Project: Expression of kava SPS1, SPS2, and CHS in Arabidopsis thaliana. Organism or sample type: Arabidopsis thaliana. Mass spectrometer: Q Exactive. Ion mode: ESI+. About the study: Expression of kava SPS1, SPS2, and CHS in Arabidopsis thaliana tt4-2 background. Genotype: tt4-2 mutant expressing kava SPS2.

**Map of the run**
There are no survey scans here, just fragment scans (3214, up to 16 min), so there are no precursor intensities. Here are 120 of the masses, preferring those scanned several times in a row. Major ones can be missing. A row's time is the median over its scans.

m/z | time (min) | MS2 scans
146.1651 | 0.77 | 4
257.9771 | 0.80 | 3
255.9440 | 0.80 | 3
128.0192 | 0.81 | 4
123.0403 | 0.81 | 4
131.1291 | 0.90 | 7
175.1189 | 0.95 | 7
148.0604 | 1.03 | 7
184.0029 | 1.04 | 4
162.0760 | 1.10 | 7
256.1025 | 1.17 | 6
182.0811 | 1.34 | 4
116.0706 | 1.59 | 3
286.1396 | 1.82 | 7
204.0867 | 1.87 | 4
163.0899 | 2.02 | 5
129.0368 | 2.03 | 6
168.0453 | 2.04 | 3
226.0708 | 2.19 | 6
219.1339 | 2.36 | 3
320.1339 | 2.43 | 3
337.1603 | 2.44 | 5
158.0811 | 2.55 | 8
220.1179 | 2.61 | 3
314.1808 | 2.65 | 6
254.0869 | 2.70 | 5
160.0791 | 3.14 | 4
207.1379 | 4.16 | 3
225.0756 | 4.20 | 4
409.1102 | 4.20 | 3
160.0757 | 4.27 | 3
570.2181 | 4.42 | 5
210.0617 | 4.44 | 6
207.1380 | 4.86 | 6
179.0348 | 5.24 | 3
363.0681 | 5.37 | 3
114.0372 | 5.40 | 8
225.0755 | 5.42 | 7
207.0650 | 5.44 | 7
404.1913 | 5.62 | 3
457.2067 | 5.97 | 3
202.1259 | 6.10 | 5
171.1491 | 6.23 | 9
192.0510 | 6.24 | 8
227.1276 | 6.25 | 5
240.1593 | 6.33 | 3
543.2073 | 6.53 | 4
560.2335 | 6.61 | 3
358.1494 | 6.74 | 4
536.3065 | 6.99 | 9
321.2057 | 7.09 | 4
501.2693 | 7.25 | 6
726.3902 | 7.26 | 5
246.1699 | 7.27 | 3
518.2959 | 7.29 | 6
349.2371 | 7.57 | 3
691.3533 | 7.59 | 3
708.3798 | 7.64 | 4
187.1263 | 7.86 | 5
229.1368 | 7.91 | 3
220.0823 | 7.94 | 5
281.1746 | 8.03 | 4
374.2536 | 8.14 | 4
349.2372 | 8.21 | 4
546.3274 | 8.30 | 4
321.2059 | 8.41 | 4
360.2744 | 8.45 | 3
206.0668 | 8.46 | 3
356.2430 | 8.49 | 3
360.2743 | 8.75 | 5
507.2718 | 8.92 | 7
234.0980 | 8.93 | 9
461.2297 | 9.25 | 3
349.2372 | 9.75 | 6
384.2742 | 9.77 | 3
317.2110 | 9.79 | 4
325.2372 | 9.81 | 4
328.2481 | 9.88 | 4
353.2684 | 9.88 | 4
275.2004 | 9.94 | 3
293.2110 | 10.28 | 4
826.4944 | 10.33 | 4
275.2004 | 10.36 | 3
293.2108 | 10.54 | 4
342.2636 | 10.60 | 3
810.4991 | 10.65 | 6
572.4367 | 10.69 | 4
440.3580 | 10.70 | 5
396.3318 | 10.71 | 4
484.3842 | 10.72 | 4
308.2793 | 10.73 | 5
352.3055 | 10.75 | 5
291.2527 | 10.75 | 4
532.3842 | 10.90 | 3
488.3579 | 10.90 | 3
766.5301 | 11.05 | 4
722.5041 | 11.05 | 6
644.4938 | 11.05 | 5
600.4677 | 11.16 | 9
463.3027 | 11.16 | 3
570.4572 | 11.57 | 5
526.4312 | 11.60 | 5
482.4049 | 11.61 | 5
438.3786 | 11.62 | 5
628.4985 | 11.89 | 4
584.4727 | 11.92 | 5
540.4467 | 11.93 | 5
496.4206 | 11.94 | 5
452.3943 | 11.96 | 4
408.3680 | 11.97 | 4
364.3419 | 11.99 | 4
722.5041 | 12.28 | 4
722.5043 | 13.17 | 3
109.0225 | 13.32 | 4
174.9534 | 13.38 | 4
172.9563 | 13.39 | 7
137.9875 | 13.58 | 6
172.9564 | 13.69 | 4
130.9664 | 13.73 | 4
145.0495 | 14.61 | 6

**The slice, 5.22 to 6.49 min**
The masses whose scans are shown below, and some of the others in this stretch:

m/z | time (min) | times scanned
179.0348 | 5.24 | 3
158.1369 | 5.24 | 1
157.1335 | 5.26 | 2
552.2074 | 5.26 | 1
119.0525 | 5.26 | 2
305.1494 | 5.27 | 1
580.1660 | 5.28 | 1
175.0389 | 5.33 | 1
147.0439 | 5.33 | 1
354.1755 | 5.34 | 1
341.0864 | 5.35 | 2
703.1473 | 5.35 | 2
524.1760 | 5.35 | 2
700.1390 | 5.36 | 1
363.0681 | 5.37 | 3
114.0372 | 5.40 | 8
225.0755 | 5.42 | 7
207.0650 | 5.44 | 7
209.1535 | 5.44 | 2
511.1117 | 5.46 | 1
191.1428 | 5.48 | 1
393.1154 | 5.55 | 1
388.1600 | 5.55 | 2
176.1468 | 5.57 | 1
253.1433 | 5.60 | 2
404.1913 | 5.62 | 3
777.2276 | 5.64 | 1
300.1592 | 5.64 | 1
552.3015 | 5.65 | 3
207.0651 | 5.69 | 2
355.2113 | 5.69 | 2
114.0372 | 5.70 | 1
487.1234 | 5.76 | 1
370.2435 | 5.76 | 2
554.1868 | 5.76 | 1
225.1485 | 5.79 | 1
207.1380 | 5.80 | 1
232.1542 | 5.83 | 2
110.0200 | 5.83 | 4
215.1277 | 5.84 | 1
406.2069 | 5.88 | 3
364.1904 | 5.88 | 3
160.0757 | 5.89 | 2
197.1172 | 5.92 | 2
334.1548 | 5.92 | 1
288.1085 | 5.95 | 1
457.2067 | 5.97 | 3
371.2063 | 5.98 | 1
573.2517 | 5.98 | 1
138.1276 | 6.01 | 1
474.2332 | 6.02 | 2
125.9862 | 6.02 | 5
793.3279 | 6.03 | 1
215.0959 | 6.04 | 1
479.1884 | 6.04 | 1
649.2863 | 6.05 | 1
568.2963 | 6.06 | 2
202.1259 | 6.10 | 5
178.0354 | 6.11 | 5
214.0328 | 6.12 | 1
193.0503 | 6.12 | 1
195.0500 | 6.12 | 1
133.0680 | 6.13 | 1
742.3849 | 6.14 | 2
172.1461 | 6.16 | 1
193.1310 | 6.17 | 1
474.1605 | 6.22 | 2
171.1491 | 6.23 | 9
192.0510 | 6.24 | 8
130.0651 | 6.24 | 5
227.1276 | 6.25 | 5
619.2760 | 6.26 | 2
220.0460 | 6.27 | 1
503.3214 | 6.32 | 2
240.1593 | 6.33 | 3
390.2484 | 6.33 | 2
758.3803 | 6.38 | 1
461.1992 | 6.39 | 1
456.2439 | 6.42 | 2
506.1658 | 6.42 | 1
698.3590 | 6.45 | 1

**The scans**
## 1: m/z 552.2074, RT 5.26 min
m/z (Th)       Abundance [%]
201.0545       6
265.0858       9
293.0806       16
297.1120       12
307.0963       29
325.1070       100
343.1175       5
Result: Ion C26H34NO12+, likely [M+NH4]+ of C26H30O12; structure open. (p = 0.99).
Ranked candidates for C26H30O12 [M+NH4]+: COc1cc(C2Oc3c(OC)cc(C=CC(=O)OC4OC(CO)C(O)C(O)C4O)cc3C2CO)ccc1O (in silico): 6% | Aegineoside, COc1cc(C2Oc3c(OC)cc(C=CC(=O)O)cc3C2CO)ccc1OC1OC(CO)C(O)C(O)C1O: 4% | something else: 90%

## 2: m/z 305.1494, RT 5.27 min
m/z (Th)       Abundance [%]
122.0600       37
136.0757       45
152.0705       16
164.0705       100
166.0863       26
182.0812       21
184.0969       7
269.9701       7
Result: The ion is C16H21N2O4+. (p = 1.00)

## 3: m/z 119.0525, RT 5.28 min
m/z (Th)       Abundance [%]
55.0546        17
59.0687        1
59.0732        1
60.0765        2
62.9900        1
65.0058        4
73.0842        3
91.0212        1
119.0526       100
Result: The ion is C5H11OS+. (p = 1.00).
Ranked candidates for C5H12O2S [M+H-H2O]+: 1-methylsulfinylbutan-2-ol, CCC(O)CS(C)=O: 9% | 3-methylsulfinylbutan-2-ol, CC(O)C(C)S(C)=O: 5% | 4-methylsulfinylbutan-2-ol, CC(O)CCS(C)=O (in silico): 3% | something else: 83%

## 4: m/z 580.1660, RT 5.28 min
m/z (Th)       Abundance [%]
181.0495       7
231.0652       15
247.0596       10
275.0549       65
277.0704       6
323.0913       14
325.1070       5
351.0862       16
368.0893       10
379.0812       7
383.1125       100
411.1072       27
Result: The ion is C26H30NO14+. (p = 0.95)

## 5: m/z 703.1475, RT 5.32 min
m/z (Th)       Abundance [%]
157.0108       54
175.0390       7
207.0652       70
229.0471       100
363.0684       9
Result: The ion is C30H32NaO18+. (p = 1.00) Class: Cinnamic acids and derivatives.

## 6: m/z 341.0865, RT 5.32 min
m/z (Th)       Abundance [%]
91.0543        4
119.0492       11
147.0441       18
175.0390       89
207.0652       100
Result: [M+H]+ of Sinapoyl malate (C15H16O9); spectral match. C(=O)(C=Cc1cc(OC)c(O)c(OC)c1)OC(CC(=O)O)C(=O)O

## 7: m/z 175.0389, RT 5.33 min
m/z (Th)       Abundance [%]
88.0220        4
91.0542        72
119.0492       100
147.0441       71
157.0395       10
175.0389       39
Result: The ion is C10H7O3+. Possibly formed in the source. (p = 1.00)

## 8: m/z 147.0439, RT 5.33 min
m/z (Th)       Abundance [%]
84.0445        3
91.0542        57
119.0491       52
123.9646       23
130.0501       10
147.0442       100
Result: The ion is C9H7O2+. (p = 1.00)

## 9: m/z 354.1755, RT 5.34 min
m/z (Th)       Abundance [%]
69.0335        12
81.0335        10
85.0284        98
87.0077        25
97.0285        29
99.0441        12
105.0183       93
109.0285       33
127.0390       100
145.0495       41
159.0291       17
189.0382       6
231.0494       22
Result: Ion C14H28NO9+, likely [M+NH4]+ of C14H24O9; structure open. (p = 1.00). Class: Fatty Acyls.
Ranked candidates for C14H24O9 [M+NH4]+: CC(C)CCOC1OC(COC(=O)CC(=O)O)C(O)C(O)C1O (in silico): 7% | CCCCCOC1OC(COC(=O)CC(=O)O)C(O)C(O)C1O (in silico): 5% | something else: 88%

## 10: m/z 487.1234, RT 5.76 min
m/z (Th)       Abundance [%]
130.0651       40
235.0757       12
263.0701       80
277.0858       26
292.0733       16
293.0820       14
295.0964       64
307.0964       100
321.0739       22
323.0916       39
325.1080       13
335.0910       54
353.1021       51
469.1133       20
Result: Precursor loses H2O to 469.1133. Ion C24H23O11+, likely [M+H]+ of C24H22O11; structure open. (p = 0.81)

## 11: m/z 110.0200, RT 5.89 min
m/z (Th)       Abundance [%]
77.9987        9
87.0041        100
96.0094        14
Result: Likely inorganic or metal-containing ion. (p = 0.92)

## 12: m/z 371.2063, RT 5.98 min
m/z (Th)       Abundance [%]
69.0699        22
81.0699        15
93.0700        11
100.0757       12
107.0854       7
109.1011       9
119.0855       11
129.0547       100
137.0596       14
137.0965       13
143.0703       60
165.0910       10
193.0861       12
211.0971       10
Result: Ion C19H31O7+, likely [M+H]+ of C19H30O7; structure open. (p = 0.75)

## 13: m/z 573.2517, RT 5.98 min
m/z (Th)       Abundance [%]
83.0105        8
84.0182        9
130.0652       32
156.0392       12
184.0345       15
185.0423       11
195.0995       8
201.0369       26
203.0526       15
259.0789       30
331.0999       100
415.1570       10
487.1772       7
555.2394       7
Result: Ion C25H42NaO13+, likely [M+Na]+ of C25H42O13; structure open. (p = 0.84)

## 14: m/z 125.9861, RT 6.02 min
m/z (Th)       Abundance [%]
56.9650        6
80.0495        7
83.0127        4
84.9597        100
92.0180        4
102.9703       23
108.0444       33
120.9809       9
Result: Probably not a sample metabolite as such: calcium adduct ion, CaC3H4NO2+. (p = 0.65)

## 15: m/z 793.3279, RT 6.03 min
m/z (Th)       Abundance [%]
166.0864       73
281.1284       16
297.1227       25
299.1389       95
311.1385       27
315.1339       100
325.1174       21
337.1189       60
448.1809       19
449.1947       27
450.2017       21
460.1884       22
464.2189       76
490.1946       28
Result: [M+H]+ of C40H48N4O13; a weak lead is Bn-NCC-2, C=CC1=C(C)C(Cc2[nH]c(C3c4[nH]c(Cc5[nH]c(C=O)c(C)c5CCOC5OC(CO)C(O)C(O)C5O)c(C)c4C(=O)C3C(=O)O)c(CCC(=O)O)c2C)NC1=O or something close to it. (p = 0.51). Class: Tetrapyrroles and derivatives.
Ranked candidates for C40H48N4O13 [M+H]+: Bn-NCC-2, C=CC1=C(C)C(Cc2[nH]c(C3c4[nH]c(Cc5[nH]c(C=O)c(C)c5CCOC5OC(CO)C(O)C(O)C5O)c(C)c4C(=O)C3C(=O)O)c(CCC(=O)O)c2C)NC1=O: 33% | C=CC1=C(C)C(Cc2[nH]c(C3c4[nH]c(Cc5[nH]c(C=O)c(C)c5CCO)c(C)c4C(=O)C3C(=O)O)c(CCC(=O)OC3OC(CO)C(O)C(O)C3O)c2C)NC1=O (in silico): 3% | something else: 64%

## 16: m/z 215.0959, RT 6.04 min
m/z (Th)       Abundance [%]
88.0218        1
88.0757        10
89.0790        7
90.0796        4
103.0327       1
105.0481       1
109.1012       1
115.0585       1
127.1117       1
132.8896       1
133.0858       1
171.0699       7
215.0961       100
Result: Ion C8H15N4OS+, likely [M+H]+ of C8H14N4OS; structure open. (p = 0.76)

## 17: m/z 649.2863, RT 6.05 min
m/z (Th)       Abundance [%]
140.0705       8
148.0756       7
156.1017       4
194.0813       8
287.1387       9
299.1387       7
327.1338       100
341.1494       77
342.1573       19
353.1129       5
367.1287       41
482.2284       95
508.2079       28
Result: Fragments with one fitting formula: 140.0705 C7H10NO2+. Candidate ion formulas, none certain: C34H41N4O9+, score 0.14. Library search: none.

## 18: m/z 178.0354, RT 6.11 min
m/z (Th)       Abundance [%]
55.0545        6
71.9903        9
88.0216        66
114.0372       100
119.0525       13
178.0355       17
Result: Likely sulforaphane, C[S+]([O-])CCCCN=C=S (C6H11NOS2, [M+H]+). (p = 0.88). Class: Sulfoxides.
Ranked candidates for C6H11NOS2 [M+H]+: sulforaphane, C[S+]([O-])CCCCN=C=S: 88% | 1-isothiocyanato-3-methylsulfinylbutane, CC(CCN=C=S)S(C)=O: 4% | something else: 8%

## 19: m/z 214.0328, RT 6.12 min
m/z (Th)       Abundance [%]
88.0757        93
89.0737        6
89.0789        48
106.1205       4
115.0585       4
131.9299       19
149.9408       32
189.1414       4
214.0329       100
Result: The ion is C7H13NNaOS2+. This ion alone may not settle the call.

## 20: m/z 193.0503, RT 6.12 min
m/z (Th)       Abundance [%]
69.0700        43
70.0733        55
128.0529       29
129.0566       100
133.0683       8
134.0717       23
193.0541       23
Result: No formula scored well. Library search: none.

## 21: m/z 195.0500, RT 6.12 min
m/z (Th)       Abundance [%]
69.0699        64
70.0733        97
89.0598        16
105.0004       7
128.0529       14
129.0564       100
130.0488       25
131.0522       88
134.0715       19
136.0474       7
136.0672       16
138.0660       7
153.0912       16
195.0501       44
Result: Fragments with one fitting formula: 89.0598 C4H9O2+. Commonly read as 89.0598 (polyethylene glycol unit), though other structures fit. No formula scored well. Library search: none.

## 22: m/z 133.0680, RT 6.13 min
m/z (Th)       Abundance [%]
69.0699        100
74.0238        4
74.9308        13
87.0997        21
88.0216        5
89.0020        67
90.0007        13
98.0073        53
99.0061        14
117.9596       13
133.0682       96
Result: Tentative composition C6H13OS+. Possibly formed in the source.

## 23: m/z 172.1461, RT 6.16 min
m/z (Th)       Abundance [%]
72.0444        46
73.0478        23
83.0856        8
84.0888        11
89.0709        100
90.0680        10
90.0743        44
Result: Fragments with one fitting formula: 89.0709 C3H9N2O+, 83.0856 C6H11+, 72.0444 C3H6NO+. No formula scored well. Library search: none.

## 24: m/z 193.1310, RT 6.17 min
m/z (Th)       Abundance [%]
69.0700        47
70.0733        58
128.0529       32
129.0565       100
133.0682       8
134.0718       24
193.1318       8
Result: The ion is C9H18N2NaO+. This ion alone may not settle the call. Some main peaks are unassigned, so the spectrum may be mixed.

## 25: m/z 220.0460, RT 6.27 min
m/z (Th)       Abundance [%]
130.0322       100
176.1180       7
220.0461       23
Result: Tentative composition C8H14NO2S2+. (p = 0.82)

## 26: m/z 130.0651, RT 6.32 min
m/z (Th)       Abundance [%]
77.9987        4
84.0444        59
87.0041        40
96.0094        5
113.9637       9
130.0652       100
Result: Tentative composition C9H8N+.

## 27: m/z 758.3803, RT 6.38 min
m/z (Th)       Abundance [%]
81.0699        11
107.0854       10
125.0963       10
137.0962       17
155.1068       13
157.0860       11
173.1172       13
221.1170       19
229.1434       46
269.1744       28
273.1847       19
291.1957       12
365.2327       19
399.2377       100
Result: Fragments with one fitting formula: 173.1172 C9H17O3+, 157.0860 C8H13O3+, 155.1068 C9H15O2+, 137.0962 C9H13O+, 81.0699 C6H9+. Candidate ion formulas, none certain: C33H60NO18+, score 0.75. If right, neutral C33H56O18, [M+NH4]+. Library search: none.

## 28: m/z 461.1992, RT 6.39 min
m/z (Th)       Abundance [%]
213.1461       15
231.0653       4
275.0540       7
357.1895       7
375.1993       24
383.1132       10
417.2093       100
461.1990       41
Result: Precursor loses CO2 to 417.2093, C3H2O3 to 375.1993. Tentative composition C19H34NaO11+. (p = 0.67)

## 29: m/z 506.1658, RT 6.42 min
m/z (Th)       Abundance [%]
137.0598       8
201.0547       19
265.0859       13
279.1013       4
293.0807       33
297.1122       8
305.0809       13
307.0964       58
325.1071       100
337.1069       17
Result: Likely COc1cc(C2Oc3c(OC)cc(C=CC(=O)OC(CC(=O)O)C(=O)O)cc3C2CO)ccc1O (C24H24O11, [M+NH4]+). (p = 0.74).
Ranked candidates for C24H24O11 [M+NH4]+: COc1cc(C2Oc3c(OC)cc(C=CC(=O)OC(CC(=O)O)C(=O)O)cc3C2CO)ccc1O: 74% | something else: 26%

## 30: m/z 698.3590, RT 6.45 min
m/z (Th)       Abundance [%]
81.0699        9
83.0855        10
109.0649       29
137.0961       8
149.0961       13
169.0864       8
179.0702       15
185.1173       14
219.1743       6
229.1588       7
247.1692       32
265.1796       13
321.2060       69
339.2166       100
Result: Ion C31H56NO16+, likely [M+NH4]+ of C31H52O16; structure open. (p = 0.81)

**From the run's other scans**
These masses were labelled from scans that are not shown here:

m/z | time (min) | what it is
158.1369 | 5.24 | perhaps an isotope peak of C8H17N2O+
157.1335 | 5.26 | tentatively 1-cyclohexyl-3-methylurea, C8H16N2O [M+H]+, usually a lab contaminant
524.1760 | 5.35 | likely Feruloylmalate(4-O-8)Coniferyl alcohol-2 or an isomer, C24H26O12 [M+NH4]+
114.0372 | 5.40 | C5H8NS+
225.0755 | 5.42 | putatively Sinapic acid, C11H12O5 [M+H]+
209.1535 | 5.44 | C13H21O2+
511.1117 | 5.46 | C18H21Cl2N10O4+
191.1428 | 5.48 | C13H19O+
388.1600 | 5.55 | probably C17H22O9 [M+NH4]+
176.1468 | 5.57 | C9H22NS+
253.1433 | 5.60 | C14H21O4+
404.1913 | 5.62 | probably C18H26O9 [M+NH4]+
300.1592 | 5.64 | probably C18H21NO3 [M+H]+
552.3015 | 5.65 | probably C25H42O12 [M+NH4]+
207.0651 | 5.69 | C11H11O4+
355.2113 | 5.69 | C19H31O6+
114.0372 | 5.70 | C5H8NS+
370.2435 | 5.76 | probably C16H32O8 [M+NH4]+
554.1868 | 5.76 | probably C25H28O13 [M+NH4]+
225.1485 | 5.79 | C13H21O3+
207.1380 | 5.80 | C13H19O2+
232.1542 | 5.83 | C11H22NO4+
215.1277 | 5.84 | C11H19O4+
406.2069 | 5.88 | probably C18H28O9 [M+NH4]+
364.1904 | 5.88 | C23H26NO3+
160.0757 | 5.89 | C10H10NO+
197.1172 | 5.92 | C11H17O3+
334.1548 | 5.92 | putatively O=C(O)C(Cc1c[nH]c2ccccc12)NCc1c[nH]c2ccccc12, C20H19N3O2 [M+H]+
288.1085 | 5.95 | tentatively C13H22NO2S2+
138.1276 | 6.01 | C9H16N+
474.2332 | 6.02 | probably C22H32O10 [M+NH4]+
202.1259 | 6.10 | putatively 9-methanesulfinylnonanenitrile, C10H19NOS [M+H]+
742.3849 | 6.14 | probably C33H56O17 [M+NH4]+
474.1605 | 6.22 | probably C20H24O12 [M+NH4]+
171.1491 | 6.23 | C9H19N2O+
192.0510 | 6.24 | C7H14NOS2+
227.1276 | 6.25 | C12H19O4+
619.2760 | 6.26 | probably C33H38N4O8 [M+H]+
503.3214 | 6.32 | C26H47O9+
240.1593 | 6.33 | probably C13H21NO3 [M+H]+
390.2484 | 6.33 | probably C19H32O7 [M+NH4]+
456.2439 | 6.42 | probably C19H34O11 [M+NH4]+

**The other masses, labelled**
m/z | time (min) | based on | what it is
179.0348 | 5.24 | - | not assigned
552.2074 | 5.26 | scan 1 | probably C26H30O12 [M+NH4]+
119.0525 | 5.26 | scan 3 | C5H11OS+
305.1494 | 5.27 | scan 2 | C16H21N2O4+
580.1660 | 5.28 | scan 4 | C26H30NO14+
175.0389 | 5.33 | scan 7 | C10H7O3+
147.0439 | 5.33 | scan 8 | C9H7O2+
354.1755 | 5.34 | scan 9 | probably C14H24O9 [M+NH4]+
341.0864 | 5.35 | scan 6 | putatively Sinapoyl malate, C15H16O9 [M+H]+
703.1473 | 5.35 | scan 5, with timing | probably [2M+Na]+ of the molecule that gives 341.0864 (putatively Sinapoyl malate)
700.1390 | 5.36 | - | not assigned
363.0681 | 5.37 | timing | probably [M+Na]+ of the molecule that gives 341.0864 (putatively Sinapoyl malate)
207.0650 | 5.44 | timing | probably [M+H-H2O]+ of the molecule that gives 225.0755 (putatively Sinapic acid)
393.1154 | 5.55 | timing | probably [M+Na]+ of the molecule that gives 388.1600 (C17H22O9)
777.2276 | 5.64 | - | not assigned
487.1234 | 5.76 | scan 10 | probably C24H22O11 [M+H]+
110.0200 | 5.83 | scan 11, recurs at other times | probably an inorganic or metal-containing ion (perhaps background, or a peak's tail)
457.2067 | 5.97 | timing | probably [M+H]+ of the molecule that gives 474.2332 (C22H32O10)
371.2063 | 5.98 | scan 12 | probably C19H30O7 [M+H]+
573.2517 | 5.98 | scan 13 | probably C25H42O13 [M+Na]+
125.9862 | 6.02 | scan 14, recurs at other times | probably a calcium adduct ion (perhaps background, or a peak's tail)
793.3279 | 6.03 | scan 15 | tentatively Bn-NCC-2 or an isomer, C40H48N4O13 [M+H]+
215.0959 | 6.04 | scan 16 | probably C8H14N4OS [M+H]+
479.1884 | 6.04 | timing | probably [M+Na]+ of the molecule that gives 474.2332 (C22H32O10)
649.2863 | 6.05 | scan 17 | not assigned
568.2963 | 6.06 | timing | probably [M+NH4]+ of the molecule that gives 573.2517 (C25H42O13)
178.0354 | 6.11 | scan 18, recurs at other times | likely sulforaphane, C6H11NOS2 [M+H]+ (perhaps background, or a peak's tail)
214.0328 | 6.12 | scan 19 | probably C7H13NNaOS2+
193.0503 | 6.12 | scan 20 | not assigned
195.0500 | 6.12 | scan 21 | not assigned
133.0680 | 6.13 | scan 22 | tentatively C6H13OS+
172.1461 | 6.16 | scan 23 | not assigned
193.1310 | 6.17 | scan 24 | probably C9H18N2NaO+ (the spectrum may be mixed)
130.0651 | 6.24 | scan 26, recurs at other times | tentatively C9H8N+ (perhaps background, or a peak's tail)
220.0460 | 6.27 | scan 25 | tentatively C8H14NO2S2+
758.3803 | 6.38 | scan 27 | not assigned
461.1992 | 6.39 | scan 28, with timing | probably [M+Na]+ of the molecule that gives 456.2439 (C19H34O11)
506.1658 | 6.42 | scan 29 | likely COc1cc(C2Oc3c(OC)cc(C=CC(=O)OC(CC(=O)O)C(=O)O)cc3C2CO)ccc1O, C24H24O11 [M+NH4]+
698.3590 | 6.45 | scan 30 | probably C31H52O16 [M+NH4]+

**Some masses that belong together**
- At 5.35 min, 3 masses probably come from one molecule, putatively Sinapoyl malate (C15H16O9): 341.0864 [M+H]+, 363.0681 [M+Na]+ and 703.1473 [2M+Na]+.
- At 5.42 min, 2 masses probably come from one molecule, putatively Sinapic acid (C11H12O5): 225.0755 [M+H]+ and 207.0650 [M+H-H2O]+.
- At 5.55 min, 2 masses probably come from one molecule, C17H22O9: 388.1600 [M+NH4]+ and 393.1154 [M+Na]+.
- At 5.98 min, 2 masses probably come from one molecule, C25H42O13: 573.2517 [M+Na]+ and 568.2963 [M+NH4]+.
- At 6.02 min, 3 masses probably come from one molecule, C22H32O10: 474.2332 [M+NH4]+, 457.2067 [M+H]+ and 479.1884 [M+Na]+.
- At 6.42 min, 2 masses probably come from one molecule, C19H34O11: 456.2439 [M+NH4]+ and 461.1992 [M+Na]+.